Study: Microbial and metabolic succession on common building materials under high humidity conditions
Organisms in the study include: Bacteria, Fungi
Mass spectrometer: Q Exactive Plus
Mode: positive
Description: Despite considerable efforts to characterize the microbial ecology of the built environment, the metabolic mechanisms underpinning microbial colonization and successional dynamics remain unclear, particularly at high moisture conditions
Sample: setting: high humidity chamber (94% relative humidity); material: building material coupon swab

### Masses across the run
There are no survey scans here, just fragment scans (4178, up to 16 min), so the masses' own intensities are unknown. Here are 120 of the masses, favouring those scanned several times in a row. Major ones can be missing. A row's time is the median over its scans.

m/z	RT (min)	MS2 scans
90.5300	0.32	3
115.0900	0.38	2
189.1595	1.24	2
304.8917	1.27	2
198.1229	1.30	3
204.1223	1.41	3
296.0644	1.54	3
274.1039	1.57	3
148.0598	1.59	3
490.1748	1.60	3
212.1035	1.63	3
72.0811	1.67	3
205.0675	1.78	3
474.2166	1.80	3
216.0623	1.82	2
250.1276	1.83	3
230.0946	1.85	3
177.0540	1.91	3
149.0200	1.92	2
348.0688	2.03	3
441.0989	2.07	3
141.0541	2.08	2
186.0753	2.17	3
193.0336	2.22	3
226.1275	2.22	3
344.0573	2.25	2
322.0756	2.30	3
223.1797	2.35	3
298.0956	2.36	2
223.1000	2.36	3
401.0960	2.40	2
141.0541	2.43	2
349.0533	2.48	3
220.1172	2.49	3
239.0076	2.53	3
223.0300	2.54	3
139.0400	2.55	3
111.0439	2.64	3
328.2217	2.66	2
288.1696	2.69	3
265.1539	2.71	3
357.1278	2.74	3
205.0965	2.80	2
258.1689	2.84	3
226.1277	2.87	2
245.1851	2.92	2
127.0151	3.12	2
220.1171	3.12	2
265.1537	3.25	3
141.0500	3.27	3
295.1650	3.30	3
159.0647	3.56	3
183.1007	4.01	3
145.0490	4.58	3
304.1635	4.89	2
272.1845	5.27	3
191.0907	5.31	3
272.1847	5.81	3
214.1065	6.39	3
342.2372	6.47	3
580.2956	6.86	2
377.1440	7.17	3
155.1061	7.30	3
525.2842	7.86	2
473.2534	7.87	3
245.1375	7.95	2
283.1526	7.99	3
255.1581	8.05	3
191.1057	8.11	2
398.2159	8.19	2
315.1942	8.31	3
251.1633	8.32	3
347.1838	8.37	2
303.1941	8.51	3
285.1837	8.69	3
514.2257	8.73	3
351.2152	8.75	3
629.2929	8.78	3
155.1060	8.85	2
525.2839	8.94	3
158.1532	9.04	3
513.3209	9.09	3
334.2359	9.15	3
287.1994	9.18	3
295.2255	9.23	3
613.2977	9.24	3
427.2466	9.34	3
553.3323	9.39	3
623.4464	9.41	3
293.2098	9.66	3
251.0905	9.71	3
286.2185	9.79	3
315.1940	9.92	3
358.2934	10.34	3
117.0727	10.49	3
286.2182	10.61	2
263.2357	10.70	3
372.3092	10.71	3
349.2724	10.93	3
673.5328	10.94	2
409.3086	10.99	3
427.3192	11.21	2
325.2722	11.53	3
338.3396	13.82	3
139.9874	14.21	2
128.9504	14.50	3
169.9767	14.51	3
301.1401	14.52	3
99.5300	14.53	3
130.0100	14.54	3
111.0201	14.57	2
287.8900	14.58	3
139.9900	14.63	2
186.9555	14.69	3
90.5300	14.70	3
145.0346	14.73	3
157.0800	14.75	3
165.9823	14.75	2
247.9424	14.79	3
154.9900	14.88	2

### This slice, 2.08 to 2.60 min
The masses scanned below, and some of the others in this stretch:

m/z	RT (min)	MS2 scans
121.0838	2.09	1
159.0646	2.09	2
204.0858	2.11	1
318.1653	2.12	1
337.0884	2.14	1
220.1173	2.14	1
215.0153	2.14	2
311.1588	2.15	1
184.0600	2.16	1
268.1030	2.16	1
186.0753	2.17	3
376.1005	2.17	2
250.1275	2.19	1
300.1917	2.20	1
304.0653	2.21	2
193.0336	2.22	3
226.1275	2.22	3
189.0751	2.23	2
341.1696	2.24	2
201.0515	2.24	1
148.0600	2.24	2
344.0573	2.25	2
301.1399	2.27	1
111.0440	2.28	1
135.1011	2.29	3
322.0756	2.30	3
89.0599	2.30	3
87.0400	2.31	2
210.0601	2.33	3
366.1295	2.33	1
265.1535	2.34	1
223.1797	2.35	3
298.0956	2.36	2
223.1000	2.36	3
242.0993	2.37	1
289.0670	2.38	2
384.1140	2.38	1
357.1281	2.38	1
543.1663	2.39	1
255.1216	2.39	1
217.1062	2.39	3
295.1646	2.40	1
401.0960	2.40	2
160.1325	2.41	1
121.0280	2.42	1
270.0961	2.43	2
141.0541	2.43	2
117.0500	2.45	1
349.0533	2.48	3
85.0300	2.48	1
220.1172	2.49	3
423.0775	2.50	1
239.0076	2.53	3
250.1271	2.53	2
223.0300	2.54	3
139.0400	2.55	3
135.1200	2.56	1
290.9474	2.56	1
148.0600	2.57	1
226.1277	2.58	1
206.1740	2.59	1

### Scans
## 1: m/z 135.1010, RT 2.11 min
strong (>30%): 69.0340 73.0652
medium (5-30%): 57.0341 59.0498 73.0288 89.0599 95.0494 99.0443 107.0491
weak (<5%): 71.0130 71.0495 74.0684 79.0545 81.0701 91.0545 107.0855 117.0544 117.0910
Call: Likely 2-(2-Ethoxyethoxy)ethanol, CCOCCOCCO (C6H14O3, [M+H]+). Likely class: Organooxygen compounds.
Annotated peaks: 57.0341 = C3H5O+ | 59.0498 = C3H7O+ | 69.0340 = C4H5O+ | 71.0495 = C4H7O+ | 73.0288 = C3H5O2+ | 73.0652 = C4H9O+ | 89.0599 = C4H9O2+
Structure candidates for C6H14O3 [M+H]+, most likely first: 2-(2-Ethoxyethoxy)ethanol, CCOCCOCCO 77% | not listed 23%

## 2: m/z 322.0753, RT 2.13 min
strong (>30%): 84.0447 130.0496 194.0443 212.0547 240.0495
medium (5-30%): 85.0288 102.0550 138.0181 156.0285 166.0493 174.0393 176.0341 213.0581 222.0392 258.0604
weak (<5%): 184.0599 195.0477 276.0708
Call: Ion C11H16NO10+, likely [M+H]+ of C11H15NO10; structure open. Likely class: Carboxylic acids and derivatives.
Annotated peaks: 84.0447 = C4H6NO+ | 85.0288 = C4H5O2+ | 102.0550 = C4H8NO2+ | 130.0496 = C5H8NO3+ | 138.0181 = C6H4NO3+ | 156.0285 = C6H6NO4+ | 166.0493 = C8H8NO3+ | 174.0393 = C6H8NO5+ | 176.0341 = C9H6NO3+ | 184.0599 = C8H10NO4+ | 194.0443 = C9H8NO4+ | 212.0547 = C9H10NO5+ | 222.0392 = C10H8NO5+ | 240.0495 = C10H10NO6+ | 258.0604 = C10H12NO7+ | 276.0708 = C10H14NO8+

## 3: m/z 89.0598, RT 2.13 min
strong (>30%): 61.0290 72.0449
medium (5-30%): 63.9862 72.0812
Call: Ion formula C4H9O2+; adduct and structure open. A better scan would help confirm this. Much of the strong signal is not assigned to this ion.

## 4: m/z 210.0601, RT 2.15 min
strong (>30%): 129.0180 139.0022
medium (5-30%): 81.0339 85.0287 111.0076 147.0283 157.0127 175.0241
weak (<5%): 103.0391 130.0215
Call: Likely Citric acid, O=C(O)CC(O)(CC(=O)O)C(=O)O (C6H8O7, [M+NH4]+). Likely class: Carboxylic acids and derivatives.
Annotated peaks: 81.0339 = C5H5O+ | 85.0287 = C4H5O2+ | 111.0076 = C5H3O3+ | 129.0180 = C5H5O4+ | 147.0283 = C5H7O5+ | 157.0127 = C6H5O5+ | 175.0241 = C6H7O6+
Structure candidates for C6H8O7 [M+NH4]+, most likely first: Citric acid, O=C(O)CC(O)(CC(=O)O)C(=O)O 81% | not listed 19%

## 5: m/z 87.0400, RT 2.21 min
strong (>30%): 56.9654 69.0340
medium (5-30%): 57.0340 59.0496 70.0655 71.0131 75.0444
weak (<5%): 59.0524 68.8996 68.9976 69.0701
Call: Unknown.

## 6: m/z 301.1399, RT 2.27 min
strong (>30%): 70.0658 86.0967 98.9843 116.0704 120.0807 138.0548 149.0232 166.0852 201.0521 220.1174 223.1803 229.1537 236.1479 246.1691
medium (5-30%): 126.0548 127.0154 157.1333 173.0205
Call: Fragments with one fitting formula: 157.1333 C8H17N2O+, 138.0548 C7H8NO2+, 126.0548 C6H8NO2+, 120.0807 C8H10N+, 116.0704 C5H10NO2+, 86.0967 C5H12N+, 70.0658 C4H8N+.

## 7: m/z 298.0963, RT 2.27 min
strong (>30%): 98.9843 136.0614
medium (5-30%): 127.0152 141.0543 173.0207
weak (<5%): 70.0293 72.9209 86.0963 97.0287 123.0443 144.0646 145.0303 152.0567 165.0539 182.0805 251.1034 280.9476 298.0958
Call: Likely 5'-methylthioadenosine, CSCC1OC(n2cnc3c(N)ncnc32)C(O)C1O (C11H15N5O3S, [M+H]+).
Annotated peaks: 136.0614 = C5H6N5+ protonated adenine | 141.0543 = C7H9O3+ | 152.0567 = C5H6N5O+ | 298.0958 = precursor
Structure candidates for C11H15N5O3S [M+H]+, most likely first: 5'-methylthioadenosine, CSCC1OC(n2cnc3c(N)ncnc32)C(O)C1O 70% | not listed 30%

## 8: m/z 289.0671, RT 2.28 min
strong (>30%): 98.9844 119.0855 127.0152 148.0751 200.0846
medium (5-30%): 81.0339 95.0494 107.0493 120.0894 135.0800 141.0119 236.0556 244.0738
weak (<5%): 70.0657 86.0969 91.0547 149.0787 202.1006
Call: Ion formula probably C8H18O9P+. A better scan would help confirm this. Much of the strong signal is not assigned to this ion.

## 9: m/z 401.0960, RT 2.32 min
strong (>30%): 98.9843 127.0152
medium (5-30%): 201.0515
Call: Ion formula probably C10H27O12P2+.
Annotated peaks: 98.9843 = H4O4P+ | 127.0152 = C2H8O4P+ | 201.0515 = C5H14O6P+

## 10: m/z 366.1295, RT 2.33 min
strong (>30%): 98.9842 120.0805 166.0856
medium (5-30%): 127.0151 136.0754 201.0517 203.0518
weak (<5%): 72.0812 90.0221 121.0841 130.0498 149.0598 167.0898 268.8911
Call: Fragments with one fitting formula: 136.0754 C8H10NO+, 120.0805 C8H10N+. Candidate ion formulas, none certain: C19H21NNaO5+ 0.23.

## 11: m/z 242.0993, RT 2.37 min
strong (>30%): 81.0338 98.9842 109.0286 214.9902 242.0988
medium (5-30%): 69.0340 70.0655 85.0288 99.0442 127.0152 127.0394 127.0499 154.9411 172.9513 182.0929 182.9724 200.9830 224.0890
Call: Likely pantothenic acid, CC(C)(CO)C(O)C(=O)NCCC(=O)O (C9H17NO5, [M+Na]+). Another ion of the same compound would help confirm this.
Annotated peaks: 69.0340 = C4H5O+ | 70.0655 = C4H8N+ | 81.0338 = C5H5O+ | 85.0288 = C4H5O2+ | 99.0442 = C5H7O2+ | 109.0286 = C6H5O2+ | 127.0394 = C6H7O3+ | 224.0890 = C9H15NNaO4+ | 242.0988 = precursor

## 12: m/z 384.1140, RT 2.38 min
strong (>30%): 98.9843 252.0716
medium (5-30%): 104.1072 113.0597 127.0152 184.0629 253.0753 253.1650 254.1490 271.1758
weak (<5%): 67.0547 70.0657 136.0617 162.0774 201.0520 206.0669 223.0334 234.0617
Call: [M+H]+ of C14H17N5O8; best candidate, uncertain: S-N6-succinyladenosine, O=C(O)CC(Nc1ncnc2c1ncn2C1OC(CO)C(O)C1O)C(=O)O. Likely class: Purine nucleosides.
Annotated peaks: 113.0597 = C6H9O2+ | 184.0629 = C11H8N2O+•
Structure candidates for C14H17N5O8 [M+H]+, most likely first: S-N6-succinyladenosine, O=C(O)CC(Nc1ncnc2c1ncn2C1OC(CO)C(O)C1O)C(=O)O 67% | not listed 33%

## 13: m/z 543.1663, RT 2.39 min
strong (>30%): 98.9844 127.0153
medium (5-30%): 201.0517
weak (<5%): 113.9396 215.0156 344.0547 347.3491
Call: Candidate ion formulas, none certain: C22H32NaO14+ 0.78. Top candidate: [M+Na]+ of C22H32O14. Under C22H32NaO14+: assigned ions: 201.0517 C10H10NaO3+, 127.0153 C7H4NaO+.

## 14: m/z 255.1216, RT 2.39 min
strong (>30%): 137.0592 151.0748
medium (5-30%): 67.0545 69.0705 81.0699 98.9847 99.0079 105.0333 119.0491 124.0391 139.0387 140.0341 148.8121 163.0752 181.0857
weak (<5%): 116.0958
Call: Ion formula probably C13H19O5+.
Annotated peaks: 67.0545 = C5H7+ | 69.0705 = C5H9+ | 81.0699 = C6H9+ | 99.0079 = C4H3O3+ | 105.0333 = C7H5O+ | 119.0491 = C8H7O+ | 137.0592 = C8H9O2+ | 139.0387 = C7H7O3+ | 151.0748 = C9H11O2+ | 163.0752 = C10H11O2+ | 181.0857 = C10H13O3+

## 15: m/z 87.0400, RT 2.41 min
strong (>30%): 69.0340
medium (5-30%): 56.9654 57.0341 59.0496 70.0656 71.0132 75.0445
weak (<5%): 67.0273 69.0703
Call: No confident match or formula.

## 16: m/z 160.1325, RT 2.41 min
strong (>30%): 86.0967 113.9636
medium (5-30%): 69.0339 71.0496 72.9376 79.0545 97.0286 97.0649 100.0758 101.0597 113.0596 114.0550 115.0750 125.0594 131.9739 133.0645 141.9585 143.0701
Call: Ion formula C8H18NO2+; adduct and structure open. Much of the strong signal is not assigned to this ion.

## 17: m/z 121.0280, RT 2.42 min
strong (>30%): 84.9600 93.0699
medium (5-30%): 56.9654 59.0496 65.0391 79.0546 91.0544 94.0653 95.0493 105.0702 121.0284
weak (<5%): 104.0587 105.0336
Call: Ion formula probably C7H5O2+. A better scan would help confirm this. Much of the strong signal is not assigned to this ion.

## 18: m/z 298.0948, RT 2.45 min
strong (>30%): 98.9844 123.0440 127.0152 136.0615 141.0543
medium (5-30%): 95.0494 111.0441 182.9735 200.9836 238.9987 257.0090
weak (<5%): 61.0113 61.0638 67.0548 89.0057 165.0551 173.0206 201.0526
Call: Ion formula probably C11H16N5O3S+. A better scan would help confirm this.
Annotated peaks: 95.0494 = C6H7O+ | 111.0441 = C6H7O2+ | 123.0440 = C7H7O2+ | 136.0615 = C5H6N5+ | 141.0543 = C7H9O3+

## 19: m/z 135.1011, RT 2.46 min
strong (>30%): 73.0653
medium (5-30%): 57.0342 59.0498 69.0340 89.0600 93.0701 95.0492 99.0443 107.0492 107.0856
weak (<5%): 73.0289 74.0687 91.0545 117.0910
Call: Likely 2-(2-Ethoxyethoxy)ethanol, CCOCCOCCO (C6H14O3, [M+H]+). Likely class: Organooxygen compounds.
Annotated peaks: 57.0342 = C3H5O+ | 59.0498 = C3H7O+ | 69.0340 = C4H5O+ | 73.0653 = C4H9O+ | 89.0600 = C4H9O2+
Structure candidates for C6H14O3 [M+H]+, most likely first: 2-(2-Ethoxyethoxy)ethanol, CCOCCOCCO 77% | not listed 23%

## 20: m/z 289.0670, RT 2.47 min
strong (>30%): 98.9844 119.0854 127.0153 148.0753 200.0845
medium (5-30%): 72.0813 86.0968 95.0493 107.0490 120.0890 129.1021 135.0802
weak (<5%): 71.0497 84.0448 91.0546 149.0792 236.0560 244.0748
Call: Mass differences fit C6H10O5 to 127.0153. Fragments with one fitting formula: 135.0802 C9H11O+, 119.0854 C9H11+, 107.0490 C7H7O+, 95.0493 C6H7O+, 86.0968 C5H12N+, 72.0813 C4H10N+.

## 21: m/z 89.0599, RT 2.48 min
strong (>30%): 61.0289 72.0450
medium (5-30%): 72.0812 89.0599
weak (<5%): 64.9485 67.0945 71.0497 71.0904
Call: Mass differences fit C2H4 to 61.0289. Fragments with one fitting formula: 61.0289 C2H5O2+.

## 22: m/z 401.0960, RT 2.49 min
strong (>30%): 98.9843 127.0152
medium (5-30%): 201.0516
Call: Ion formula probably C10H27O12P2+.
Annotated peaks: 98.9843 = H4O4P+ | 127.0152 = C2H8O4P+ | 201.0516 = C5H14O6P+

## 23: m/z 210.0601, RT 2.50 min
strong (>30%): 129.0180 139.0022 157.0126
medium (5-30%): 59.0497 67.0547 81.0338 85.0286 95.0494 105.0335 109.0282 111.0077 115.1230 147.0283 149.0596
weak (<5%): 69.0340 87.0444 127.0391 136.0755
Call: Likely Citric acid, O=C(O)CC(O)(CC(=O)O)C(=O)O (C6H8O7, [M+NH4]+). Likely class: Carboxylic acids and derivatives.
Annotated peaks: 59.0497 = C3H7O+ | 67.0547 = C5H7+ | 81.0338 = C5H5O+ | 85.0286 = C4H5O2+ | 111.0077 = C5H3O3+ | 129.0180 = C5H5O4+ | 147.0283 = C5H7O5+ | 157.0126 = C6H5O5+
Structure candidates for C6H8O7 [M+NH4]+, most likely first: Citric acid, O=C(O)CC(O)(CC(=O)O)C(=O)O 82% | not listed 18%

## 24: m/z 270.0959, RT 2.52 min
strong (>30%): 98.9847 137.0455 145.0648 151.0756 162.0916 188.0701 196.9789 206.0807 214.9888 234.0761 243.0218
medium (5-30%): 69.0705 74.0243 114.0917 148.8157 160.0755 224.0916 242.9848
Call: Ion C12H16NO6+, likely [M+H]+ of C12H15NO6; structure open.
Annotated peaks: 69.0705 = C5H9+ | 74.0243 = C2H4NO2+ | 114.0917 = C6H12NO+ | 145.0648 = C10H9O+ | 151.0756 = C9H11O2+ | 160.0755 = C10H10NO+ | 162.0916 = C10H12NO+ | 188.0701 = C11H10NO2+ | 206.0807 = C11H12NO3+ | 224.0916 = C11H14NO4+ | 234.0761 = C12H12NO4+
Structure candidates for C12H15NO6 [M+H]+, most likely first: NC(CC(O)(Cc1ccc(O)cc1)C(=O)O)C(=O)O 19% | not listed 81%

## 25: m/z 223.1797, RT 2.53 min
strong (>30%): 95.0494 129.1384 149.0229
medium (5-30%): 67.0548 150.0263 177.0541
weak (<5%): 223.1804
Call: Ion formula C13H23N2O+; adduct and structure open. A better scan would help confirm this. Much of the strong signal is not assigned to this ion.

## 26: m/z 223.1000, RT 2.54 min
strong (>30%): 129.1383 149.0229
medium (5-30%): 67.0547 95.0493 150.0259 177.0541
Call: Fragments with one fitting formula: 67.0547 C5H7+.

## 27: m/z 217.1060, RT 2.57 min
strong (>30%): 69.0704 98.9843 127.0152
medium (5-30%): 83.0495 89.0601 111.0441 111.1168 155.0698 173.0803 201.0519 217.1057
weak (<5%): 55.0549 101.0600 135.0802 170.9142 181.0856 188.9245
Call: Ion formula C10H17O5+; adduct and structure open. A better scan would help confirm this. Much of the strong signal is not assigned to this ion.

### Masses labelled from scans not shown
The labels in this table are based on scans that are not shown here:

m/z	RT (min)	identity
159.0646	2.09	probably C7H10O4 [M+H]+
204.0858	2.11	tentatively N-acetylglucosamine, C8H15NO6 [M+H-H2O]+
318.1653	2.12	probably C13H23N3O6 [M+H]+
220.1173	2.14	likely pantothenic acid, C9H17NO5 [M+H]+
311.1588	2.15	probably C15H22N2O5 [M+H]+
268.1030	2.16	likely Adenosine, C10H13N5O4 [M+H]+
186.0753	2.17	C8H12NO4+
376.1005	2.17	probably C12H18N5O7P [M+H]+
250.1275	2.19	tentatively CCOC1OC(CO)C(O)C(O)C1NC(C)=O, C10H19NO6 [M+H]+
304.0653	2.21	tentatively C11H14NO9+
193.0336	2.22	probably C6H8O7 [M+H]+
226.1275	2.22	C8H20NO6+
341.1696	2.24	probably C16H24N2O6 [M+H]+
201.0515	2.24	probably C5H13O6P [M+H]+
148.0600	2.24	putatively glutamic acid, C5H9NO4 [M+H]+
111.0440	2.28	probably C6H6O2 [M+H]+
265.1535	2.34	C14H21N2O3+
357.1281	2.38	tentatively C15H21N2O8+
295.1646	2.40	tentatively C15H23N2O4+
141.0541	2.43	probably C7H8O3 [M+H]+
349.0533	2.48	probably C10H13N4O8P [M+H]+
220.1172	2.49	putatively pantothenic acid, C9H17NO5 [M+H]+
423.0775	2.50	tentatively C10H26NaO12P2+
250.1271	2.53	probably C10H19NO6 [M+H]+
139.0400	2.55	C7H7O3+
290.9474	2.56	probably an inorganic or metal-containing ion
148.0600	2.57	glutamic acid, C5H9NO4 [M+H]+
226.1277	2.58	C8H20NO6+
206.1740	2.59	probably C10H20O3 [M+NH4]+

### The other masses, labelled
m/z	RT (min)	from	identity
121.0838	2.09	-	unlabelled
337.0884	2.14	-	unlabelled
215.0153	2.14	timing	probably [M+Na]+ of the molecule that gives 193.0336 (C6H8O7)
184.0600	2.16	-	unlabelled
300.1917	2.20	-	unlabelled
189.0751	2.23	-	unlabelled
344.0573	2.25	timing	probably [M+Na]+ of the molecule that gives 322.0756 (C11H15NO10)
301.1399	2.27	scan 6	unlabelled
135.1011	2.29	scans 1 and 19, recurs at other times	likely 2-(2-Ethoxyethoxy)ethanol, C6H14O3 [M+H]+, usually a lab contaminant (perhaps background, or a peak's tail)
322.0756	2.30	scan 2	probably C11H15NO10 [M+H]+
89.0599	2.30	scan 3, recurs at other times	probably C4H9O2+ (the spectrum may be mixed) (perhaps background, or a peak's tail)
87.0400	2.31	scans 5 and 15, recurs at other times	unlabelled (perhaps background, or a peak's tail)
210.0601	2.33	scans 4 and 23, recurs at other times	likely Citric acid, C6H8O7 [M+NH4]+ (perhaps background, or a peak's tail)
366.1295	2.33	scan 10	unlabelled
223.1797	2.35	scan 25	probably C13H23N2O+ (the spectrum may be mixed)
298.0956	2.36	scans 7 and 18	likely 5'-methylthioadenosine, C11H15N5O3S [M+H]+
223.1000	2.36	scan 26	unlabelled
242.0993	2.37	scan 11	likely pantothenic acid, C9H17NO5 [M+Na]+
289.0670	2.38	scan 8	tentatively C8H18O9P+ (the spectrum may be mixed)
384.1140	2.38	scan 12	tentatively S-N6-succinyladenosine, C14H17N5O8 [M+H]+
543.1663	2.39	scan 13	unlabelled
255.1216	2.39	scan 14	tentatively C13H19O5+
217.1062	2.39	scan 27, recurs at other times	probably C10H17O5+ (the spectrum may be mixed) (perhaps background, or a peak's tail)
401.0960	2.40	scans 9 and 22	tentatively C10H27O12P2+
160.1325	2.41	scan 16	probably C8H18NO2+ (the spectrum may be mixed)
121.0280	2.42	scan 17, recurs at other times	tentatively C7H5O2+ (the spectrum may be mixed) (perhaps background, or a peak's tail)
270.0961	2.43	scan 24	probably C12H15NO6 [M+H]+
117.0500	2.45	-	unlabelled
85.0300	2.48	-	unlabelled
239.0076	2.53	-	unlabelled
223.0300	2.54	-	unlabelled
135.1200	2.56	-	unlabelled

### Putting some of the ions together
- At 2.22 min, 2 masses probably come from one molecule, C6H8O7: 193.0336 [M+H]+ and 215.0153 [M+Na]+.
- At 2.30 min, 2 masses probably come from one molecule, C11H15NO10: 322.0756 [M+H]+ and 344.0573 [M+Na]+.